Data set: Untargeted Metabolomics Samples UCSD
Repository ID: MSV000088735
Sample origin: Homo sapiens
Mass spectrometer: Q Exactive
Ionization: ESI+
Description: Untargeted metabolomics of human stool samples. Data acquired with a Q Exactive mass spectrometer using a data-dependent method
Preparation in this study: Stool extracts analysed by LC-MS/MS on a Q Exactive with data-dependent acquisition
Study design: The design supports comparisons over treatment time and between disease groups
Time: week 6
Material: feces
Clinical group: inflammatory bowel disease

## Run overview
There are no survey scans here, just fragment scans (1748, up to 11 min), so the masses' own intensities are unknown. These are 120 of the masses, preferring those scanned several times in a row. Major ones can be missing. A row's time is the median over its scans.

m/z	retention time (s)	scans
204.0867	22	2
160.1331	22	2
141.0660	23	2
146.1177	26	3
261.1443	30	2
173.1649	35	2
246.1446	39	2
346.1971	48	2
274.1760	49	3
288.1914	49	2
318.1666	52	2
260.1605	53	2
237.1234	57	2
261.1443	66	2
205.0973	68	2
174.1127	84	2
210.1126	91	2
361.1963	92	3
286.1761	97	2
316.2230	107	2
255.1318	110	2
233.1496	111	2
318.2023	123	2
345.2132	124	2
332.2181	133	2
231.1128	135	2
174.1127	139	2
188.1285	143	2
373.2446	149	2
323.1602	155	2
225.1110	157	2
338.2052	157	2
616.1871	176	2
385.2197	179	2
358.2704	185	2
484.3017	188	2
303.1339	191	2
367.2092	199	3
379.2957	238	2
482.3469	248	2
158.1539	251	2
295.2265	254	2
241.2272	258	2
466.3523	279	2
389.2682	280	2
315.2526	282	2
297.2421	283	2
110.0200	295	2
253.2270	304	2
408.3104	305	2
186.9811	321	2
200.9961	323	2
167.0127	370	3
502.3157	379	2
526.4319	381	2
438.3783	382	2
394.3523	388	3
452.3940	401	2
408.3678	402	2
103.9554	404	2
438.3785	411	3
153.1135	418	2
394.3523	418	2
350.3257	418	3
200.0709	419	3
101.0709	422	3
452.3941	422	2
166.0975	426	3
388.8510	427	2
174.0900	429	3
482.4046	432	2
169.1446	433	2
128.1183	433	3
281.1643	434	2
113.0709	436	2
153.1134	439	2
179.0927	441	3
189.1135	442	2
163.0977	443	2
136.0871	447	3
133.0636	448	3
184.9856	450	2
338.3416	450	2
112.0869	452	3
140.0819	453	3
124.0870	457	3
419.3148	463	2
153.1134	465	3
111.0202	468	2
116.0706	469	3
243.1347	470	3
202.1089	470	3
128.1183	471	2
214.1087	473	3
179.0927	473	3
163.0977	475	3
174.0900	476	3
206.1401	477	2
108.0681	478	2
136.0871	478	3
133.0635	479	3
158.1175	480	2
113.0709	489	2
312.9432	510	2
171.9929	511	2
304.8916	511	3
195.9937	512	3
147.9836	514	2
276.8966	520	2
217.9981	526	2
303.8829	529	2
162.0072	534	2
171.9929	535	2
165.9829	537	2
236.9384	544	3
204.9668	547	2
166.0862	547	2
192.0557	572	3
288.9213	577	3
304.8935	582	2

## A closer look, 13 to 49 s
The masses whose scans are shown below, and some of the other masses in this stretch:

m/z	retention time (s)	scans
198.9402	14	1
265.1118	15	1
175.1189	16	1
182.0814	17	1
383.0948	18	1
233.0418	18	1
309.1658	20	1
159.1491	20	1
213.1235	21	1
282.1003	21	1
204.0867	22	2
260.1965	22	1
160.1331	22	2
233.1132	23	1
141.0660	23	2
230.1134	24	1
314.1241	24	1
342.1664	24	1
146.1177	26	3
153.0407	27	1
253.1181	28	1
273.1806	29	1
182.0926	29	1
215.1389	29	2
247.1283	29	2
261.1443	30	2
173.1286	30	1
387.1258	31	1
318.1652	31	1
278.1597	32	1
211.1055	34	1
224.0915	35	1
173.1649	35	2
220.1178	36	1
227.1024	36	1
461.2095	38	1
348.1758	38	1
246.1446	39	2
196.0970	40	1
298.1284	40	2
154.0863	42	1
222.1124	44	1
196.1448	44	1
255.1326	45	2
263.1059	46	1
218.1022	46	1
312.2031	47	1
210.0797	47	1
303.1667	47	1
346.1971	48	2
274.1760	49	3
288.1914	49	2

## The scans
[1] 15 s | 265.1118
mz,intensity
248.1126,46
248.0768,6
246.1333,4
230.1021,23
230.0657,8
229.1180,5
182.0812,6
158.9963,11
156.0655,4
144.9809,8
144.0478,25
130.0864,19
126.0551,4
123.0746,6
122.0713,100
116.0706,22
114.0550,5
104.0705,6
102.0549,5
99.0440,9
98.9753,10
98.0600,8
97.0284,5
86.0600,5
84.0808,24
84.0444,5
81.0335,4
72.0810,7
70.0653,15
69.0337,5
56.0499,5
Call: Tentative composition C12H17N4OS+. Likely class: Diazines.
Peak assignments:
56.0499 C3H6N+
69.0337 C4H5O+
70.0653 C4H8N+
72.0810 C4H10N+
81.0335 C5H5O+
84.0444 C4H6NO+
84.0808 C5H10N+
86.0600 C4H8NO+
98.0600 C5H8NO+
122.0713 C6H8N3+
144.0478 C6H10NOS+

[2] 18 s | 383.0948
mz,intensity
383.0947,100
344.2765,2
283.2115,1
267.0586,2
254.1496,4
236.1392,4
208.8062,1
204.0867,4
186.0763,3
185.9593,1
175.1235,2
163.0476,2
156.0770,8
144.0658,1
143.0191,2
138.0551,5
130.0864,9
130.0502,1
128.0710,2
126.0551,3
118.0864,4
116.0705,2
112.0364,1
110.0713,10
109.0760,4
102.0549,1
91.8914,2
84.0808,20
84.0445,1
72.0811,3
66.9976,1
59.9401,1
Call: Small ions: 156.0770 C6H10N3O2+, 144.0658 C6H10NO3+, 138.0551 C7H8NO2+, 130.0864 C6H12NO2+, 130.0502 C5H8NO3+, 128.0710 C6H10NO2+, 126.0551 C6H8NO2+, 118.0864 C5H12NO2+, 116.0705 C5H10NO2+, 110.0713 C5H8N3+, 109.0760 C6H9N2+, 102.0549 C4H8NO2+, 84.0808 C5H10N+, 84.0445 C4H6NO+, 72.0811 C4H10N+.

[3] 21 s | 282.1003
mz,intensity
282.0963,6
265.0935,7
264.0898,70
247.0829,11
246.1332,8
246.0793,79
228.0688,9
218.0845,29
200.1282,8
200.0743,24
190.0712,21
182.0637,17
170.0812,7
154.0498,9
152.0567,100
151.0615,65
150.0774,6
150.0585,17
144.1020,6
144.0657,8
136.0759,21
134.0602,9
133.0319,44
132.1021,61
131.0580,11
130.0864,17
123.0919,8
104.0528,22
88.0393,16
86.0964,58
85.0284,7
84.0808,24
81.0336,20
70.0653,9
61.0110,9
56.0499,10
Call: Mass differences fit H2O to 264.0898, 2 H2O to 246.0793, CH2O2 + H2O to 218.0845, C5H8O4 to 150.0585. Small ions: 151.0615 C6H7N4O+, 150.0774 C6H8N5+, 144.1020 C7H14NO2+, 144.0657 C6H10NO3+, 136.0759 C8H10NO+, 132.1021 C6H14NO2+, 130.0864 C6H12NO2+, 123.0919 C7H11N2+, 88.0393 C3H6NO2+, 86.0964 C5H12N+, 85.0284 C4H5O2+, 84.0808 C5H10N+, 81.0336 C5H5O+, 70.0653 C4H8N+, 56.0499 C3H6N+.

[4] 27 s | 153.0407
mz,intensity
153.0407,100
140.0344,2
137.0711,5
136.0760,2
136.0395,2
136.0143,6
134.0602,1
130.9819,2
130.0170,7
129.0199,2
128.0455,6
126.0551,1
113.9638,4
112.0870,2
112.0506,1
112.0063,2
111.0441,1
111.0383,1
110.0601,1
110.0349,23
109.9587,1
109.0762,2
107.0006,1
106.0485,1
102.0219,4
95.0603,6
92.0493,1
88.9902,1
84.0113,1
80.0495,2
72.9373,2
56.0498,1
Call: Likely formula C5H4N4O2 ([M+H]+, ion C5H5N4O2+).

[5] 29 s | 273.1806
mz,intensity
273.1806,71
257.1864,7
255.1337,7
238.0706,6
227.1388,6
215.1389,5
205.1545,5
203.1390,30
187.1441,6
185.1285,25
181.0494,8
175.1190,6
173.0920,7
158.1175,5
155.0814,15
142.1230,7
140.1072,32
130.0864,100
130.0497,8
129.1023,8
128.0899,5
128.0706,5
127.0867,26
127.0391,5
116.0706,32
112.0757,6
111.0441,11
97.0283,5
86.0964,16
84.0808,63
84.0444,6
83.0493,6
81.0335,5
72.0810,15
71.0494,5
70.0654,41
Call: Likely formula C13H24N2O4 ([M+H]+, ion C13H25N2O4+).
Peak assignments:
70.0654 C4H8N+
71.0494 C4H7O+
72.0810 C4H10N+
81.0335 C5H5O+
83.0493 C5H7O+
84.0444 C4H6NO+
84.0808 C5H10N+
86.0964 C5H12N+
97.0283 C5H5O2+
111.0441 C6H7O2+
112.0757 C6H10NO+
116.0706 C5H10NO2+
127.0391 C6H7O3+
127.0867 C6H11N2O+
128.0706 C6H10NO2+
129.1023 C6H13N2O+
130.0497 C5H8NO3+
130.0864 C6H12NO2+
140.1072 C8H14NO+
142.1230 C8H16NO+
155.0814 C7H11N2O2+
158.1175 C8H16NO2+
173.0920 C7H13N2O3+
185.1285 C9H17N2O2+ (loss of C4H8O2)
187.1441 C9H19N2O2+ (loss of C4H6O2)
203.1390 C9H19N2O3+ (loss of C4H6O)
205.1545 C9H21N2O3+ (loss of C4H4O)
215.1389 C10H19N2O3+ (loss of C3H6O)
227.1388 C11H19N2O3+ (loss of C2H6O)
273.1806 C13H25N2O4+ (precursor)

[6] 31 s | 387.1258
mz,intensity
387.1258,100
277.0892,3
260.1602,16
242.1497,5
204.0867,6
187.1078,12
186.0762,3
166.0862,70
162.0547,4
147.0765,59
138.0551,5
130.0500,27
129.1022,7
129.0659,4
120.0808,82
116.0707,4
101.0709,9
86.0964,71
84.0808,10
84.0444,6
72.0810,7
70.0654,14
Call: Small ions: 147.0765 C5H11N2O3+, 138.0551 C7H8NO2+, 130.0500 C5H8NO3+, 129.1022 C6H13N2O+, 129.0659 C5H9N2O2+, 120.0808 C8H10N+, 101.0709 C4H9N2O+, 86.0964 C5H12N+, 84.0808 C5H10N+, 84.0444 C4H6NO+, 72.0810 C4H10N+, 70.0654 C4H8N+. Tentative formulas, best first: C13H19N6O8+ 0.38.

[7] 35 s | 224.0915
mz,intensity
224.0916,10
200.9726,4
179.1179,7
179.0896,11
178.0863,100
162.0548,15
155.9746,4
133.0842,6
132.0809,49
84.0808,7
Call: Likely formula C11H13NO4 ([M+H]+, ion C11H14NO4+).
Peak assignments:
84.0808 C5H10N+
132.0809 C9H10N+ (loss of C2H4O4)
162.0548 C9H8NO2+ (loss of C2H6O2)
178.0863 C10H12NO2+ (loss of CH2O2)
224.0916 C11H14NO4+ (precursor)

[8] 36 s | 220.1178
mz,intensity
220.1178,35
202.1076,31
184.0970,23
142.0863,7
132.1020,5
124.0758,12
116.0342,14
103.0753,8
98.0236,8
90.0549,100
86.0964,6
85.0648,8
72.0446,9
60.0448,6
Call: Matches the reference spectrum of pantothenic acid. Formula C9H17NO5, ion [M+H]+, structure CC(C)(CO)C(O)C(=O)NCCC(=O)O.
Peak assignments:
72.0446 C3H6NO+
85.0648 C5H9O+
86.0964 C5H12N+
90.0549 C3H8NO2+
98.0236 C4H4NO2+
103.0753 C5H11O2+ (*C(O)C(C)(C)CO)
116.0342 C4H6NO3+ (*C(=O)NCCC(=O)O)
124.0758 C7H10NO+
142.0863 C7H12NO2+ (loss of C2H6O3)
184.0970 C9H14NO3+ (loss of 2 H2O)
202.1076 C9H16NO4+ (loss of H2O)
220.1178 C9H18NO5+ (precursor)

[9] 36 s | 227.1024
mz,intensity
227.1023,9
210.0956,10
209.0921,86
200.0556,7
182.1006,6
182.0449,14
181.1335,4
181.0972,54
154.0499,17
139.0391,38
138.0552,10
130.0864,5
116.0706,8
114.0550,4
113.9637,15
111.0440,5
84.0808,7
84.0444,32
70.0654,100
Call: Likely formula C10H14N2O4 ([M+H]+, ion C10H15N2O4+).
Peak assignments:
70.0654 C4H8N+
84.0444 C4H6NO+
84.0808 C5H10N+
111.0440 C6H7O2+
114.0550 C5H8NO2+
116.0706 C5H10NO2+
130.0864 C6H12NO2+ (loss of C4H3NO2)
138.0552 C7H8NO2+ (loss of C3H7NO2)
139.0391 C7H7O3+ (loss of C3H8N2O)
154.0499 C7H8NO3+ (loss of C3H7NO)
181.0972 C9H13N2O2+ (loss of CH2O2)
182.0449 C8H8NO4+ (loss of C2H7N)
209.0921 C10H13N2O3+ (loss of H2O)
227.1023 C10H15N2O4+ (precursor)

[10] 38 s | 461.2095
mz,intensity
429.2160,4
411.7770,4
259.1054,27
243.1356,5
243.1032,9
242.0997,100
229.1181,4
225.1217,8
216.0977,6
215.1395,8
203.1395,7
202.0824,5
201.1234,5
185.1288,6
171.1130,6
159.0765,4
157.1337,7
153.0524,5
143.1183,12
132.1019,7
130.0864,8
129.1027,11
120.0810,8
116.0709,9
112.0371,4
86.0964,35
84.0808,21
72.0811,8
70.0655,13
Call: Comes out with scan 8, and together they fit one molecule, C9H17NO5, as [M+H]+ there and [2M+Na]+ here. That would make the ion C18H34N2NaO10+.
Peak assignments:
70.0655 C4H8N+
72.0811 C4H10N+
84.0808 C5H10N+
86.0964 C5H12N+
112.0371 C3H7NNaO2+
116.0709 C5H10NO2+
120.0810 C8H10N+
129.1027 C6H13N2O+
130.0864 C6H12NO2+
132.1019 C6H14NO2+
143.1183 C7H15N2O+
153.0524 C6H10NaO3+
157.1337 C8H17N2O+
159.0765 C6H11N2O3+
171.1130 C8H15N2O2+
185.1288 C9H17N2O2+
201.1234 C9H17N2O3+
203.1395 C9H19N2O3+
215.1395 C10H19N2O3+
225.1217 C9H18N2NaO3+
229.1181 C10H17N2O4+
242.0997 C9H17NNaO5+
259.1054 C11H17NO6+•

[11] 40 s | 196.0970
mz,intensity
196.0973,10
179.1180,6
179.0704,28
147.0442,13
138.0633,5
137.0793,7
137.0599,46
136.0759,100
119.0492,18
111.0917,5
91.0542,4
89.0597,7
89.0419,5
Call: Level 3: C10H13NO3 | [M+H]+ | Tyrosine methyl ester or isomer | COC(=O)C(N)Cc1ccc(O)cc1.
Peak assignments:
91.0542 C7H7+
119.0492 C8H7O+ (loss of C2H7NO2)
136.0759 C8H10NO+ (loss of C2H4O2)
137.0599 C8H9O2+ (loss of C2H5NO)
147.0442 C9H7O2+
179.0704 C10H11O3+ (loss of NH3)
196.0973 C10H14NO3+ (precursor)

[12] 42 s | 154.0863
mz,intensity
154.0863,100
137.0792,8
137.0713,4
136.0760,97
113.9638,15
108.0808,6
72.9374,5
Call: Composition C8H12NO2+; not identified further.
Ranked candidates for C8H11NO2 [M+H]+:
6% 4-Deoxypyridoxine, Cc1ncc(CO)c(C)c1O
4% 2-(hydroxymethyl)-3,5-dimethyl-3H-pyridin-4-one, CC1=CN=C(CO)C(C)C1=O
90% something else
Peak assignments:
108.0808 C7H10N+ (loss of CH2O2)
136.0760 C8H10NO+ (loss of H2O)
154.0863 C8H12NO2+ (precursor)

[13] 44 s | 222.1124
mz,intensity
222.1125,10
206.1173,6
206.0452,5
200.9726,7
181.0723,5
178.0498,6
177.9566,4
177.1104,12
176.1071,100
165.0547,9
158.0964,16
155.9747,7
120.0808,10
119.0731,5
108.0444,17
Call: Likely formula C12H15NO3 ([M+H]+, ion C12H16NO3+).
Ranked candidates for C12H15NO3 [M+H]+:
10% 2-(2-oxopropylamino)-3-phenylpropanoic acid, CC(=O)CNC(Cc1ccccc1)C(=O)O
5% 2-(cyclopropylamino)-3-(4-hydroxyphenyl)propanoic acid, O=C(O)C(Cc1ccc(O)cc1)NC1CC1
85% something else
Peak assignments:
108.0444 C6H6NO+
120.0808 C8H10N+
158.0964 C11H12N+ (loss of CH2O2 + H2O)
165.0547 C9H9O3+ (loss of C3H7N)
176.1071 C11H14NO+ (loss of CH2O2)
178.0498 C9H8NO3+ (loss of C3H8)
222.1125 C12H16NO3+ (precursor)

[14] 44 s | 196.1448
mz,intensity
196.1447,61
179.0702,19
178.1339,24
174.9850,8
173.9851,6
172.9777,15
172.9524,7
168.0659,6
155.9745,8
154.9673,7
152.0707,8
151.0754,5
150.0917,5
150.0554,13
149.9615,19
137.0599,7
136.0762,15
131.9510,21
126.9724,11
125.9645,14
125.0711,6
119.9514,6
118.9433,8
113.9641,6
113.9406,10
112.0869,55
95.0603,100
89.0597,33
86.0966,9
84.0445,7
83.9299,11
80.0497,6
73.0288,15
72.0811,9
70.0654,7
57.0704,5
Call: Likely formula C10H17N3O ([M+H]+, ion C10H18N3O+).
Peak assignments:
57.0704 C4H9+
70.0654 C4H8N+
72.0811 C4H10N+
80.0497 C5H6N+
84.0445 C4H6NO+
86.0966 C5H12N+
95.0603 C5H7N2+
112.0869 C5H10N3+ (loss of C5H8O)
125.0711 C6H9N2O+ (loss of C4H9N)
136.0762 C8H10NO+ (loss of C2H8N2)
150.0917 C9H12NO+ (loss of CH6N2)
178.1339 C10H16N3+ (loss of H2O)
196.1447 C10H18N3O+ (precursor)

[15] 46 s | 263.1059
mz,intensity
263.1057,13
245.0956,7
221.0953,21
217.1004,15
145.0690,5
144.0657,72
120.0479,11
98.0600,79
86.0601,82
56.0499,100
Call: Tentatively 2-acetamido-4-(2-acetamidoethylsulfanyl)butanoic acid, CC(=O)NCCSCCC(NC(C)=O)C(=O)O (C10H18N2O4S, [M+H]+).
Ranked candidates for C10H18N2O4S [M+H]+:
70% 2-acetamido-4-(2-acetamidoethylsulfanyl)butanoic acid, CC(=O)NCCSCCC(NC(C)=O)C(=O)O
30% something else
Peak assignments:
56.0499 C3H6N+
86.0601 C4H8NO+
98.0600 C5H8NO+
120.0479 C4H10NOS+
144.0657 C6H10NO3+
217.1004 C9H17N2O2S+ (loss of CH2O2)
221.0953 C8H17N2O3S+ (loss of C2H2O)
245.0956 C10H17N2O3S+ (loss of H2O)
263.1057 C10H19N2O4S+ (precursor)

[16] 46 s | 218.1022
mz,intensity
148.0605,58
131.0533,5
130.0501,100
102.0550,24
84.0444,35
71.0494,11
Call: Likely formula C9H15NO5 ([M+H]+, ion C9H16NO5+).
Ranked candidates for C9H15NO5 [M+H]+:
44% 2-(butanoylamino)pentanedioic acid, CCCC(=O)NC(CCC(=O)O)C(=O)O
56% something else
Peak assignments:
71.0494 C4H7O+
84.0444 C4H6NO+
102.0550 C4H8NO2+
130.0501 C5H8NO3+ (loss of C4H8O2)
148.0605 C5H10NO4+ (loss of C4H6O)

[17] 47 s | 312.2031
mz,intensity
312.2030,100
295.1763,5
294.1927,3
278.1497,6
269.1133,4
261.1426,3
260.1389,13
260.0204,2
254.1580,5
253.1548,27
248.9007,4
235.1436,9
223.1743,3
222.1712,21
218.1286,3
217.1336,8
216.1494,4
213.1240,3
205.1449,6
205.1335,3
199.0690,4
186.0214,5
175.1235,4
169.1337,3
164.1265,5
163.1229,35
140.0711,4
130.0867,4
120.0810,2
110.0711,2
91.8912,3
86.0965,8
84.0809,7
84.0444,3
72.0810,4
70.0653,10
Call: Formula only (level 4): C14H25N5O3, [M+H]+.
Peak assignments:
70.0653 C4H8N+
72.0810 C4H10N+
84.0444 C4H6NO+
84.0809 C5H10N+
86.0965 C5H12N+
110.0711 C5H8N3+
120.0810 C8H10N+
130.0867 C6H12NO2+
140.0711 C7H10NO2+
163.1229 C10H15N2+
169.1337 C9H17N2O+
175.1235 C11H15N2+
205.1335 C12H17N2O+
205.1449 C11H17N4+
213.1240 C10H17N2O3+ (loss of C4H9N3)
216.1494 C13H18N3+
217.1336 C13H17N2O+
218.1286 C12H16N3O+
222.1712 C11H20N5+ (loss of C3H6O3)
235.1436 C13H19N2O2+ (loss of CH7N3O)
253.1548 C13H21N2O3+ (loss of CH5N3)
294.1927 C14H24N5O2+ (loss of H2O)
295.1763 C14H23N4O3+ (loss of NH3)
312.2030 C14H26N5O3+ (precursor)

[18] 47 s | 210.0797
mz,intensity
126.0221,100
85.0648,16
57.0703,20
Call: Likely formula C7H15NO4S ([M+H]+, ion C7H16NO4S+).
Peak assignments:
57.0703 C4H9+
85.0648 C5H9O+
126.0221 C2H8NO3S+ (loss of C5H8O)

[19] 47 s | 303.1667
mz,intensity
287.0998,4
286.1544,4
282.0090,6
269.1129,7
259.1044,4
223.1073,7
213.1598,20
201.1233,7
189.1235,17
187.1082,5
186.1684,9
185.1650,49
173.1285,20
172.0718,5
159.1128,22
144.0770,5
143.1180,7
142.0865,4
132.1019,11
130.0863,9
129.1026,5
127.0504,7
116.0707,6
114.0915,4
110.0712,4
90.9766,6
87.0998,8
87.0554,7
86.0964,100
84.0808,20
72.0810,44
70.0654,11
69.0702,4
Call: Likely formula C12H22N4O5 ([M+H]+, ion C12H23N4O5+).
Ranked candidates for C12H22N4O5 [M+H]+:
11% Asn-Gly-Ile, CCC(C)C(NC(=O)CNC(=O)C(N)CC(N)=O)C(=O)O
6% Asn-Gly-Leu, CC(C)CC(NC(=O)CNC(=O)C(N)CC(N)=O)C(=O)O
83% something else
Peak assignments:
69.0702 C5H9+
70.0654 C4H8N+
72.0810 C4H10N+
84.0808 C5H10N+
86.0964 C5H12N+
87.0554 C3H7N2O+
110.0712 C5H8N3+
114.0915 C6H12NO+
116.0707 C5H10NO2+
127.0504 C5H7N2O2+
129.1026 C6H13N2O+
130.0863 C6H12NO2+
132.1019 C6H14NO2+
142.0865 C7H12NO2+
143.1180 C7H15N2O+
144.0770 C5H10N3O2+
159.1128 C7H15N2O2+
172.0718 C6H10N3O3+
173.1285 C8H17N2O2+
185.1650 C10H21N2O+
187.1082 C8H15N2O3+
189.1235 C8H17N2O3+
201.1233 C9H17N2O3+
213.1598 C11H21N2O2+ (loss of CH2N2O3)
223.1073 C11H15N2O3+
259.1044 C9H15N4O5+ (loss of C3H8)

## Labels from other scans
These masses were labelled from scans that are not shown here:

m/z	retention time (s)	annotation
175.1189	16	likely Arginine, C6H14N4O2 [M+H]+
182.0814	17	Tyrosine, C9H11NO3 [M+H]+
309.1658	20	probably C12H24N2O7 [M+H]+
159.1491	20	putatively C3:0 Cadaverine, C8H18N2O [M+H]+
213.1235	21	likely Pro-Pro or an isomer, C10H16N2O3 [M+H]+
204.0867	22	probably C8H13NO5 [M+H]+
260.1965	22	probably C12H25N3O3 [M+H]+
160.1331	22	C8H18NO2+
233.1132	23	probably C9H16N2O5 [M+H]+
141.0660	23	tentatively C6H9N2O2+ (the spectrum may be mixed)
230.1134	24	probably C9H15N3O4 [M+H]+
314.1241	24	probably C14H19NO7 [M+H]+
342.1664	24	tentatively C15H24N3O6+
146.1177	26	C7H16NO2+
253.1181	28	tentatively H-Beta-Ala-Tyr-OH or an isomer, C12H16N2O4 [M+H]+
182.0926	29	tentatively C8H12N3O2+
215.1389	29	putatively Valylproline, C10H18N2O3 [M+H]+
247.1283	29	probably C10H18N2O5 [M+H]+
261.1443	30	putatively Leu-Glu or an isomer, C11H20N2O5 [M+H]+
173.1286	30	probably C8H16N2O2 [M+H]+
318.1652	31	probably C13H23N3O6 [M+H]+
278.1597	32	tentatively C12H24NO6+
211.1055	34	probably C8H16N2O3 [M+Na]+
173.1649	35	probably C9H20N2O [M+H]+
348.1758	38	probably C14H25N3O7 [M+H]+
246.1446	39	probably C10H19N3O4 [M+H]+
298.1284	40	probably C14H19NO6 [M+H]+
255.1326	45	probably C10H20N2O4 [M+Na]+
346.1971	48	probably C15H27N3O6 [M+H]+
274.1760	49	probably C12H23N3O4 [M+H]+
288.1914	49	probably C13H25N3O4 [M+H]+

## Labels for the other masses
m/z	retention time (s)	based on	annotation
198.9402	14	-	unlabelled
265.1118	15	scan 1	tentatively C12H17N4OS+
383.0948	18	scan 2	unlabelled
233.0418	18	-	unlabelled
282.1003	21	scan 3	unlabelled
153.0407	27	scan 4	probably C5H4N4O2 [M+H]+
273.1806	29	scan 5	probably C13H24N2O4 [M+H]+
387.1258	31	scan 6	unlabelled
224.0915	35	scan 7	probably C11H13NO4 [M+H]+
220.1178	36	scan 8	putatively pantothenic acid, C9H17NO5 [M+H]+
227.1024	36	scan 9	probably C10H14N2O4 [M+H]+
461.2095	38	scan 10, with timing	probably [2M+Na]+ of the molecule that gives 220.1178 (putatively pantothenic acid)
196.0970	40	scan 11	tentatively Tyrosine methyl ester or an isomer, C10H13NO3 [M+H]+
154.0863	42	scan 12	C8H12NO2+
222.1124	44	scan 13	probably C12H15NO3 [M+H]+
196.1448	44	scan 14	probably C10H17N3O [M+H]+
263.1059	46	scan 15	tentatively 2-acetamido-4-(2-acetamidoethylsulfanyl)butanoic acid, C10H18N2O4S [M+H]+
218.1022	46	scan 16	probably C9H15NO5 [M+H]+
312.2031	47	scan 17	probably C14H25N5O3 [M+H]+
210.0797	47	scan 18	probably C7H15NO4S [M+H]+
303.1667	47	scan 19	probably C12H22N4O5 [M+H]+

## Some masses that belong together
- At 36 s, 2 masses probably come from one molecule, putatively pantothenic acid (C9H17NO5): 220.1178 [M+H]+ and 461.2095 [2M+Na]+.